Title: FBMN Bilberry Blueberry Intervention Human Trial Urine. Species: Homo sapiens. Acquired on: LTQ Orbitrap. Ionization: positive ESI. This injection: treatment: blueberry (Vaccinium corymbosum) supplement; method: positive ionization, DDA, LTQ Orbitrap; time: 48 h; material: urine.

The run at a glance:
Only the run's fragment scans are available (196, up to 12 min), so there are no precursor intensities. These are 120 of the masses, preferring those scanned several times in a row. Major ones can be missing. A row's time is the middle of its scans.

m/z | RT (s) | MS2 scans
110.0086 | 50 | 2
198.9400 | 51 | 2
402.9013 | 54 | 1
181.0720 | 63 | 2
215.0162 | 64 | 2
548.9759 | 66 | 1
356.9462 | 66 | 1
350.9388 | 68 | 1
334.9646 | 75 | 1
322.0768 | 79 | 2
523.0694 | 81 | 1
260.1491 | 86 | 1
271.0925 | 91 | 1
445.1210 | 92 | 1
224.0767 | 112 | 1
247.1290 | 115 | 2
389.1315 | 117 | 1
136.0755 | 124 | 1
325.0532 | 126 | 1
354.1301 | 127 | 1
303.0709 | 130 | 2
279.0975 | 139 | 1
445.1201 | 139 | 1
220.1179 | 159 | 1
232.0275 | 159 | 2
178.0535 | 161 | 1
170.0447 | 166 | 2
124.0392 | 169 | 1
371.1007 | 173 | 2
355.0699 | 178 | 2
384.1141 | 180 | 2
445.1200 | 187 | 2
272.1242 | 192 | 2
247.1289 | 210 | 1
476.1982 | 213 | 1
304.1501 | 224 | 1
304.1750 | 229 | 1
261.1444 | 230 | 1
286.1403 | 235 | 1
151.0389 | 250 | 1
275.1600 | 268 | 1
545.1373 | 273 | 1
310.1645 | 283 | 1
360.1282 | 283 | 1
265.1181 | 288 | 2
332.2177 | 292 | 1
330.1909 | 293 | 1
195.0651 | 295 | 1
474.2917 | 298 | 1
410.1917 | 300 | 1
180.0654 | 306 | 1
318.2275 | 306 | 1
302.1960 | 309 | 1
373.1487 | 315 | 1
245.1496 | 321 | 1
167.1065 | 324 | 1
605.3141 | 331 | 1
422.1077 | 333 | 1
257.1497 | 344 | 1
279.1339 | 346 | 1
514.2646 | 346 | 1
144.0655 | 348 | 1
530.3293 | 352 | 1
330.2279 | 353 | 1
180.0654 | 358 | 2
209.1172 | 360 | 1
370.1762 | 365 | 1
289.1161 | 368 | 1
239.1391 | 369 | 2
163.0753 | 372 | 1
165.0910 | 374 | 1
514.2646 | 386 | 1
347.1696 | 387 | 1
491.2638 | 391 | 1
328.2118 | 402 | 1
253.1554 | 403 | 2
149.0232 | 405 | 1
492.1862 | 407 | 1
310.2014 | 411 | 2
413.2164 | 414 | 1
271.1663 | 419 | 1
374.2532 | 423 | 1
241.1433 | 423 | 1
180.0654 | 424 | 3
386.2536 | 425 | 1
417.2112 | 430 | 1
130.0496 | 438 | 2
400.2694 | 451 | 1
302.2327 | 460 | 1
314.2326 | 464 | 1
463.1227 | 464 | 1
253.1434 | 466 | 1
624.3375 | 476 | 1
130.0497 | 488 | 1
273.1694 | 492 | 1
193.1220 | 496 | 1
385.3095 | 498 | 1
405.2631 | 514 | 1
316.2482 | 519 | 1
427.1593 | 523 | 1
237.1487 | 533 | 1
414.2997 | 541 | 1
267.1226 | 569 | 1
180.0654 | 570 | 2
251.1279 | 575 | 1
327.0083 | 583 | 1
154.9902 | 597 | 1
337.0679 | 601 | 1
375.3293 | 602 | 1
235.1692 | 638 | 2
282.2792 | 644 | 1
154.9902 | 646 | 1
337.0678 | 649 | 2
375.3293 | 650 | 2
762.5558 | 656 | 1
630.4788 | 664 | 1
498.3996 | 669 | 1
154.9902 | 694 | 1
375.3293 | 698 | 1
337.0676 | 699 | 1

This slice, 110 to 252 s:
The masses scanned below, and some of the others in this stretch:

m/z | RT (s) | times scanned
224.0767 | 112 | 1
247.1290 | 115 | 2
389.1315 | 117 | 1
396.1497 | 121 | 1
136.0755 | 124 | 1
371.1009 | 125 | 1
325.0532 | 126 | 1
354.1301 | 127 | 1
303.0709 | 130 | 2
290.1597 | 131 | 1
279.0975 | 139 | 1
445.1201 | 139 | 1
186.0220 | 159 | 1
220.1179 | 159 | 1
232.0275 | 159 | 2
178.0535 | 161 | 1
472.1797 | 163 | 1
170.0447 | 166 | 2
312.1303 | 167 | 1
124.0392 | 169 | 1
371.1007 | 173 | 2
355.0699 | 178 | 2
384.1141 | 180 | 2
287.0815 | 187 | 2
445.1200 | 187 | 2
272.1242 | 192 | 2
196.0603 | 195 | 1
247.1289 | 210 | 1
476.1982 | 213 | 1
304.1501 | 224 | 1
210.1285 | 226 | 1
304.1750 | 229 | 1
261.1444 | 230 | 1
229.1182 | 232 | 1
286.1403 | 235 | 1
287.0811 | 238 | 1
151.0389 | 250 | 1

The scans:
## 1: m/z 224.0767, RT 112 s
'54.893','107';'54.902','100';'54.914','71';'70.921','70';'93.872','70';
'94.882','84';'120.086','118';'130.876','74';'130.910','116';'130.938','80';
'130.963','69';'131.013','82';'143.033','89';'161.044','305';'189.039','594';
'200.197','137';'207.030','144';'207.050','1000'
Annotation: Best ion formula, uncertain: C7H14NO7+.
Assigned peaks:
143.033: C6H7O4+
161.044: C6H9O5+ loss of CH5NO2
189.039: C7H9O6+ loss of H2O + NH3
207.050: C7H11O7+ loss of NH3

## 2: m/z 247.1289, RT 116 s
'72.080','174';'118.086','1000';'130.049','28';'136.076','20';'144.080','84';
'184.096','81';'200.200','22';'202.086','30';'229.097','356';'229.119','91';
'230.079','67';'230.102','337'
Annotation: [M+H]+ of C10H18N2O5; best candidate, uncertain: gamma-glutamylvaline, CC(C)C(NC(=O)CCC(N)C(=O)O)C(=O)O.
Assigned peaks:
72.080: C4H10N+
118.086: C5H12NO2+
184.096: C9H14NO3+ loss of CH5NO2
230.102: C10H16NO5+ loss of NH3
Candidates for C10H18N2O5 [M+H]+, with the chance of each:
gamma-glutamylvaline, CC(C)C(NC(=O)CCC(N)C(=O)O)C(=O)O, p=0.51
2-amino-5-[[(1S)-1-carboxybutyl]amino]-5-oxopentanoic acid, CCCC(NC(=O)CCC(N)C(=O)O)C(=O)O, p=0.08
other, p=0.41

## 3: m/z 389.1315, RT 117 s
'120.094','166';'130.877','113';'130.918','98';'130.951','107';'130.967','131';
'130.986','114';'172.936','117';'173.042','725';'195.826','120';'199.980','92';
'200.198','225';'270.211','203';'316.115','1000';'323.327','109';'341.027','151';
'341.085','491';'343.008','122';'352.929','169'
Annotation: Ion formula C17H22N2NaO7+; adduct and structure open. This ion alone may not settle the call.

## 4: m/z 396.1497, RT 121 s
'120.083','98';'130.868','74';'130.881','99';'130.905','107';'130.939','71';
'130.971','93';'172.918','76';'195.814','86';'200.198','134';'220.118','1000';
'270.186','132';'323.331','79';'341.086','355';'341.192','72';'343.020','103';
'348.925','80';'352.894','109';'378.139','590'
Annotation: Best ion formula, uncertain: C15H26NO11+.
Assigned peaks:
220.118: C9H18NO5+
378.139: C15H24NO10+ loss of H2O

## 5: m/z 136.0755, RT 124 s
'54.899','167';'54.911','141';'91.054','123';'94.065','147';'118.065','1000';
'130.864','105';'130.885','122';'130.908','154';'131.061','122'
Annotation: Ion formula C8H10NO+; adduct and structure open. This scan alone may not settle the call.
Assigned peaks:
91.054: C7H7+ loss of CH3NO
94.065: C6H8N+ loss of C2H2O
118.065: C8H8N+ loss of H2O

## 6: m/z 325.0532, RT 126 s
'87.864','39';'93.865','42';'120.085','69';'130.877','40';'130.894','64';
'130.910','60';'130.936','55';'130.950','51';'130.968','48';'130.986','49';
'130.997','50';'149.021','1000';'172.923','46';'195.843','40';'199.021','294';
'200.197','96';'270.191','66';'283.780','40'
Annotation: Best ion formula, uncertain: C12H14NaO9+. This scan alone may not settle the call.
Assigned peaks:
149.021: C6H6NaO3+
199.021: C6H8NaO6+

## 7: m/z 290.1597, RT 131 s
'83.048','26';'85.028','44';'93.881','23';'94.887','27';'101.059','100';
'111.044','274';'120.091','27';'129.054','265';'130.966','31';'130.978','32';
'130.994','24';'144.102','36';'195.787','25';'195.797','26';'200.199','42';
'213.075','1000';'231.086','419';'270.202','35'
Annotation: Ion formula C13H24NO6+; adduct and structure open.
Assigned peaks:
85.028: C4H5O2+
101.059: C5H9O2+
111.044: C6H7O2+
129.054: C6H9O3+
213.075: C10H13O5+
231.086: C10H15O6+ loss of C3H9N

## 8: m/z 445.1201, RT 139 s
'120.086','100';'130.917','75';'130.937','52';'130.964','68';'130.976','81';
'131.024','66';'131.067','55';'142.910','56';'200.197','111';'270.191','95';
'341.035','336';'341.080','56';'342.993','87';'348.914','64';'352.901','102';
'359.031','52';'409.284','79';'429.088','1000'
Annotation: Likely siloxane background ion. This scan alone may not settle the call.

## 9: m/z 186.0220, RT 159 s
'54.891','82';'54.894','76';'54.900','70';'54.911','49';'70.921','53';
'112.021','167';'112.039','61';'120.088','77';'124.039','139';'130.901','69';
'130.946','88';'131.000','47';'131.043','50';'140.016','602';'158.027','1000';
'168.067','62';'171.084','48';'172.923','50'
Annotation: Likely formula C7H7NO3S ([M+H]+, ion C7H8NO3S+). This scan alone may not settle the call.
Assigned peaks:
112.021: C5H6NS+ loss of C2H2O3
112.039: C5H6NO2+ loss of C2H2OS
124.039: C6H6NO2+ loss of CH2OS
140.016: C6H6NOS+ loss of CH2O2
158.027: C6H8NO2S+ loss of CO

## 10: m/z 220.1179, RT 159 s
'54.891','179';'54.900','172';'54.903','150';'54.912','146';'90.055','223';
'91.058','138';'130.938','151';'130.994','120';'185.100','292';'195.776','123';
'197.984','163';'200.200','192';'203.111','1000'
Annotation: Best ion formula, uncertain: C9H18NO5+. This scan alone may not settle the call. Much of the strong signal is not assigned to this ion.

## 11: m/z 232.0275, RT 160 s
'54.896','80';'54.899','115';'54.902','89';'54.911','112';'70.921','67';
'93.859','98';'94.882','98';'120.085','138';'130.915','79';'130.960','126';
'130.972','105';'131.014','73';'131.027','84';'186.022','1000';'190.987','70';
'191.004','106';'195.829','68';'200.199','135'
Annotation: Best ion formula, uncertain: C8H10NO5S+.
Assigned peaks:
186.022: C7H8NO3S+ loss of CH2O2

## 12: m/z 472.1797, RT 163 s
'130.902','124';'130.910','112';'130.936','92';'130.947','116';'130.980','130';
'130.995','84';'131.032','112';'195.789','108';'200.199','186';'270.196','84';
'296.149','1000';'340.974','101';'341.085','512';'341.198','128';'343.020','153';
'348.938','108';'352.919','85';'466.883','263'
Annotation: Best ion formula, uncertain: C21H30NO11+. This scan alone may not settle the call.

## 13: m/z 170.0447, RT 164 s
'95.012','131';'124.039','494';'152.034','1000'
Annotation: Likely N-(2-furoyl)glycine, O=C(O)CNC(=O)c1ccco1 (C7H7NO4, [M+H]+).
Assigned peaks:
95.012: C5H3O2+ loss of C2H5NO2
124.039: C6H6NO2+ loss of CH2O2
152.034: C7H6NO3+ loss of H2O
Candidates for C7H7NO4 [M+H]+, with the chance of each:
N-(2-furoyl)glycine, O=C(O)CNC(=O)c1ccco1, p=0.76
other, p=0.24

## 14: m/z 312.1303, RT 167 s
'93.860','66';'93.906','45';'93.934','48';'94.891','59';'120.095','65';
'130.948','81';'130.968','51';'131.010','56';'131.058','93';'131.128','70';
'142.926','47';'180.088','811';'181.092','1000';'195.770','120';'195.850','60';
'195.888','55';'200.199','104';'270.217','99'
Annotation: [M+H]+ of C12H17N5O5; best candidate, uncertain: N2,N2-Dimethylguanosine, CN(C)c1nc2c(ncn2C2OC(CO)C(O)C2O)c(=O)[nH]1. This scan alone may not settle the call.
Assigned peaks:
180.088: C7H10N5O+
181.092: C4H13N4O4+
Candidates for C12H17N5O5 [M+H]+, with the chance of each:
N2,N2-Dimethylguanosine, CN(C)c1nc2c(ncn2C2OC(CO)C(O)C2O)c(=O)[nH]1, p=0.53
1,7-Dimethylguanosine, Cn1c(N)nc2c(c1=O)n(C)c[n+]2C1OC(CO)C(O)C1[O-], p=0.07
other, p=0.40

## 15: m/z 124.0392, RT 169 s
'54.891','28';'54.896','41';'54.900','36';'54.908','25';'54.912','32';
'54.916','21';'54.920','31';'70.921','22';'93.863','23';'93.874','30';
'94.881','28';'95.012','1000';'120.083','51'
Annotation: Ion formula C6H6NO2+; adduct and structure open.
Assigned peaks:
95.012: C5H3O2+ loss of CH3N

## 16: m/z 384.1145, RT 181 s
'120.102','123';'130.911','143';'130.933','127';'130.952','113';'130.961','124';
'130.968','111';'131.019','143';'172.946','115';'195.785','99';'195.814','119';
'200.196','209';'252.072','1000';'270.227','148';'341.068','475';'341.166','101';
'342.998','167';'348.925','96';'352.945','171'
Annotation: Likely S-N6-succinyladenosine, O=C(O)CC(Nc1ncnc2c1ncn2C1OC(CO)C(O)C1O)C(=O)O (C14H17N5O8, [M+H]+). Much of the strong signal is not assigned to this ion.

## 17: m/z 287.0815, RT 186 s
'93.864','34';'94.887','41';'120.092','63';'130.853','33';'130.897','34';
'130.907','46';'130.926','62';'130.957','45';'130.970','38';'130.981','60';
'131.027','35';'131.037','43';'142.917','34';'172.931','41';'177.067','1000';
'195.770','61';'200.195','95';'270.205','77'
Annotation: Best ion formula, uncertain: C9H21O6P2+. This scan alone may not settle the call.
Assigned peaks:
177.067: C7H14O3P+
Candidates for C9H20O6P2 [M+H]+, with the chance of each:
CCC1(COP(C)(=O)OC)COP(C)(=O)OC1, p=0.24
other, p=0.76

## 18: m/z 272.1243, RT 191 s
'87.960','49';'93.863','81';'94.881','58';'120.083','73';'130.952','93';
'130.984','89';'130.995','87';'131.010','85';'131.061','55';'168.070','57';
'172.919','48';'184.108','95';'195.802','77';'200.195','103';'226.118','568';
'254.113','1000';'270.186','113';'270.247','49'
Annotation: Best ion formula, uncertain: C11H18N3O5+.
Assigned peaks:
131.061: C8H7N2+
184.108: C8H14N3O2+ loss of C3H4O3
226.118: C10H16N3O3+ loss of CH2O2
254.113: C11H16N3O4+ loss of H2O

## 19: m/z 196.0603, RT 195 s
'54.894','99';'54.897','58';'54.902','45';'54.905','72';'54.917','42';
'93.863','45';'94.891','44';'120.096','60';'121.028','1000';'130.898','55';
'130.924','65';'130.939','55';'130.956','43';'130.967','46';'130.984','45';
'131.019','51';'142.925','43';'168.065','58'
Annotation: Ion formula C9H10NO4+; adduct and structure open.
Assigned peaks:
121.028: C7H5O2+ loss of C2H5NO2
168.065: C8H10NO3+ loss of CO

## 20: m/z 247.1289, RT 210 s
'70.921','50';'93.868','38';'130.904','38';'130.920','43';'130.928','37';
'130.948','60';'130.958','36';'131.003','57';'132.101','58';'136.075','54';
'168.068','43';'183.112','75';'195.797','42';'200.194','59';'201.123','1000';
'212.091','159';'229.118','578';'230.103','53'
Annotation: Likely formula C10H18N2O5 ([M+H]+, ion C10H19N2O5+). Class: Carboxylic acids and derivatives.
Assigned peaks:
132.101: C6H14NO2+
136.075: C8H10NO+
183.112: C9H15N2O2+ loss of CH2O2 + H2O
201.123: C9H17N2O3+ loss of CH2O2
212.091: C10H14NO4+ loss of H2O + NH3
229.118: C10H17N2O4+ loss of H2O

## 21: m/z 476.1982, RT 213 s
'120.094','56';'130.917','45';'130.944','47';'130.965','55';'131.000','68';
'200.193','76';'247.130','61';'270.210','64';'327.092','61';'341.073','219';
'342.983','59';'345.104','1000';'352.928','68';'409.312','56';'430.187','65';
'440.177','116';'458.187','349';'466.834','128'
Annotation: Neutral losses: H2O to 458.187, 2 H2O to 440.177. No formula scored well. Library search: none.

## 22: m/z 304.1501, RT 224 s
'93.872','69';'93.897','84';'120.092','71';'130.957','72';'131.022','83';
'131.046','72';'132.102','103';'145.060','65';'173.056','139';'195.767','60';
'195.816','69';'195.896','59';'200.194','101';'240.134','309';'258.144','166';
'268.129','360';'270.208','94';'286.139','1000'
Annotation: Likely formula C12H21N3O6 ([M+H]+, ion C12H22N3O6+).
Assigned peaks:
132.102: C6H14NO2+
145.060: C5H9N2O3+
173.056: C6H9N2O4+
240.134: C11H18N3O3+ loss of CH2O2 + H2O
258.144: C11H20N3O4+ loss of CH2O2
268.129: C12H18N3O4+ loss of 2 H2O
286.139: C12H20N3O5+ loss of H2O

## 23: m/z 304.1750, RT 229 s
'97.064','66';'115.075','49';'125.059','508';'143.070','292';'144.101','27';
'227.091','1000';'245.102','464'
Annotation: Ion formula C14H26NO6+; adduct and structure open.
Assigned peaks:
97.064: C6H9O+
115.075: C6H11O2+
125.059: C7H9O2+
143.070: C7H11O3+
227.091: C11H15O5+
245.102: C11H17O6+ loss of C3H9N

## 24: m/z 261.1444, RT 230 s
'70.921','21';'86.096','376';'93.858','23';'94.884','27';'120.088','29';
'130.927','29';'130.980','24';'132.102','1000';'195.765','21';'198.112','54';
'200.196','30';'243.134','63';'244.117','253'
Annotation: [M+H]+ of C11H20N2O5; a weak lead is 2-[[(4S)-4-amino-4-carboxybutanoyl]amino]hexanoic acid, CCCCC(NC(=O)CCC(N)C(=O)O)C(=O)O or something close to it.
Assigned peaks:
86.096: C5H12N+
132.102: C6H14NO2+
198.112: C10H16NO3+ loss of CH5NO2
243.134: C11H19N2O4+ loss of H2O
244.117: C11H18NO5+ loss of NH3

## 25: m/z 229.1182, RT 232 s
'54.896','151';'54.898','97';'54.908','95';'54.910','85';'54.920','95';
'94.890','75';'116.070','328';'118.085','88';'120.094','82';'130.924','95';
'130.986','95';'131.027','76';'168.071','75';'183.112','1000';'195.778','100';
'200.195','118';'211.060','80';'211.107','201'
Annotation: Likely formula C10H16N2O4 ([M+H]+, ion C10H17N2O4+).
Assigned peaks:
116.070: C5H10NO2+
118.085: C5H12NO2+
183.112: C9H15N2O2+ loss of CH2O2
211.107: C10H15N2O3+ loss of H2O

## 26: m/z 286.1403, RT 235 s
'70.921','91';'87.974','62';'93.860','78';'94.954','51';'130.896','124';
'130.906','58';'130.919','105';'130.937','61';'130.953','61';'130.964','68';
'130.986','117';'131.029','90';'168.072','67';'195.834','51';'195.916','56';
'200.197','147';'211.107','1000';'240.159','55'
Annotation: Likely formula C12H19N3O5 ([M+H]+, ion C12H20N3O5+). This scan alone may not settle the call.
Assigned peaks:
211.107: C10H15N2O3+ loss of C2H5NO2

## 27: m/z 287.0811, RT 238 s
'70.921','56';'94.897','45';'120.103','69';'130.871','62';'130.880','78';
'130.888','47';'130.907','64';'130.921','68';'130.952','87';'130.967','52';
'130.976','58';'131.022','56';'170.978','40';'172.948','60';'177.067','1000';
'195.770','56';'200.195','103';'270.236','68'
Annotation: [M+H]+ of C9H20O6P2; best candidate, uncertain: CCC1(COP(C)(=O)OC)COP(C)(=O)OC1. This scan alone may not settle the call.
Assigned peaks:
177.067: C7H14O3P+
Candidates for C9H20O6P2 [M+H]+, with the chance of each:
CCC1(COP(C)(=O)OC)COP(C)(=O)OC1, p=0.51
other, p=0.49

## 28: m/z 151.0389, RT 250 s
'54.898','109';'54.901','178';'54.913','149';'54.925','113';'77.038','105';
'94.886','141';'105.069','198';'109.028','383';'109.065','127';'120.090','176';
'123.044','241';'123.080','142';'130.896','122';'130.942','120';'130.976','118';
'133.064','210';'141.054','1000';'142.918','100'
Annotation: Best ion formula, uncertain: C8H7O3+.

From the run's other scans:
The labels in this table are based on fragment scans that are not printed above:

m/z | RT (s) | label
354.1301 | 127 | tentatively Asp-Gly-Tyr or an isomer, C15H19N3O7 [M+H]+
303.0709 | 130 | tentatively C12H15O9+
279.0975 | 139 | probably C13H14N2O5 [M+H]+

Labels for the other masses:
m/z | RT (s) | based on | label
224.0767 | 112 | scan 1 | tentatively C7H14NO7+
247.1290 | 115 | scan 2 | tentatively gamma-glutamylvaline, C10H18N2O5 [M+H]+
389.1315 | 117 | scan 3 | probably C17H22N2NaO7+
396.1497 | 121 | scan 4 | tentatively C15H26NO11+
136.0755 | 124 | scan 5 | probably C8H10NO+
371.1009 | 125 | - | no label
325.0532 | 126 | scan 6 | tentatively C12H14NaO9+
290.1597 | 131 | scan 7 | C13H24NO6+
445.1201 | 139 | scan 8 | probably a siloxane background ion
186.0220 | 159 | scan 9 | probably C7H7NO3S [M+H]+
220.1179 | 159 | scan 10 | tentatively C9H18NO5+ (the spectrum may be mixed)
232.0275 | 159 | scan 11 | tentatively C8H10NO5S+
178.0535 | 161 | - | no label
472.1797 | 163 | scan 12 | tentatively C21H30NO11+
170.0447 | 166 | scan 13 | likely N-(2-furoyl)glycine, C7H7NO4 [M+H]+
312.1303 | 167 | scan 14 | tentatively N2,N2-Dimethylguanosine, C12H17N5O5 [M+H]+
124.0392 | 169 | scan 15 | C6H6NO2+
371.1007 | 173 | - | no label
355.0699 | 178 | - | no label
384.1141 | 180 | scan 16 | likely S-N6-succinyladenosine, C14H17N5O8 [M+H]+ (the spectrum may be mixed)
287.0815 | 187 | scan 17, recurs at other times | tentatively C9H21O6P2+ (perhaps background, or a peak's tail)
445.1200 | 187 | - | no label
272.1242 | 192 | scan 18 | tentatively C11H18N3O5+
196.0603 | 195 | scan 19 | C9H10NO4+
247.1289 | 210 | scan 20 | probably C10H18N2O5 [M+H]+
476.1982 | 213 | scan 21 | no label
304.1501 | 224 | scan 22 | probably C12H21N3O6 [M+H]+
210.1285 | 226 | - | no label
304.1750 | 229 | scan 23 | C14H26NO6+
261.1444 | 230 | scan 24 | tentatively 2-[[(4S)-4-amino-4-carboxybutanoyl]amino]hexanoic acid or an isomer, C11H20N2O5 [M+H]+
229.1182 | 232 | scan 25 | probably C10H16N2O4 [M+H]+
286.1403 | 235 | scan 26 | probably C12H19N3O5 [M+H]+
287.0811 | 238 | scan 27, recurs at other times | tentatively CCC1(COP(C)(=O)OC)COP(C)(=O)OC1, C9H20O6P2 [M+H]+, usually a lab contaminant (perhaps background, or a peak's tail)
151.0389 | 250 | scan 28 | tentatively C8H7O3+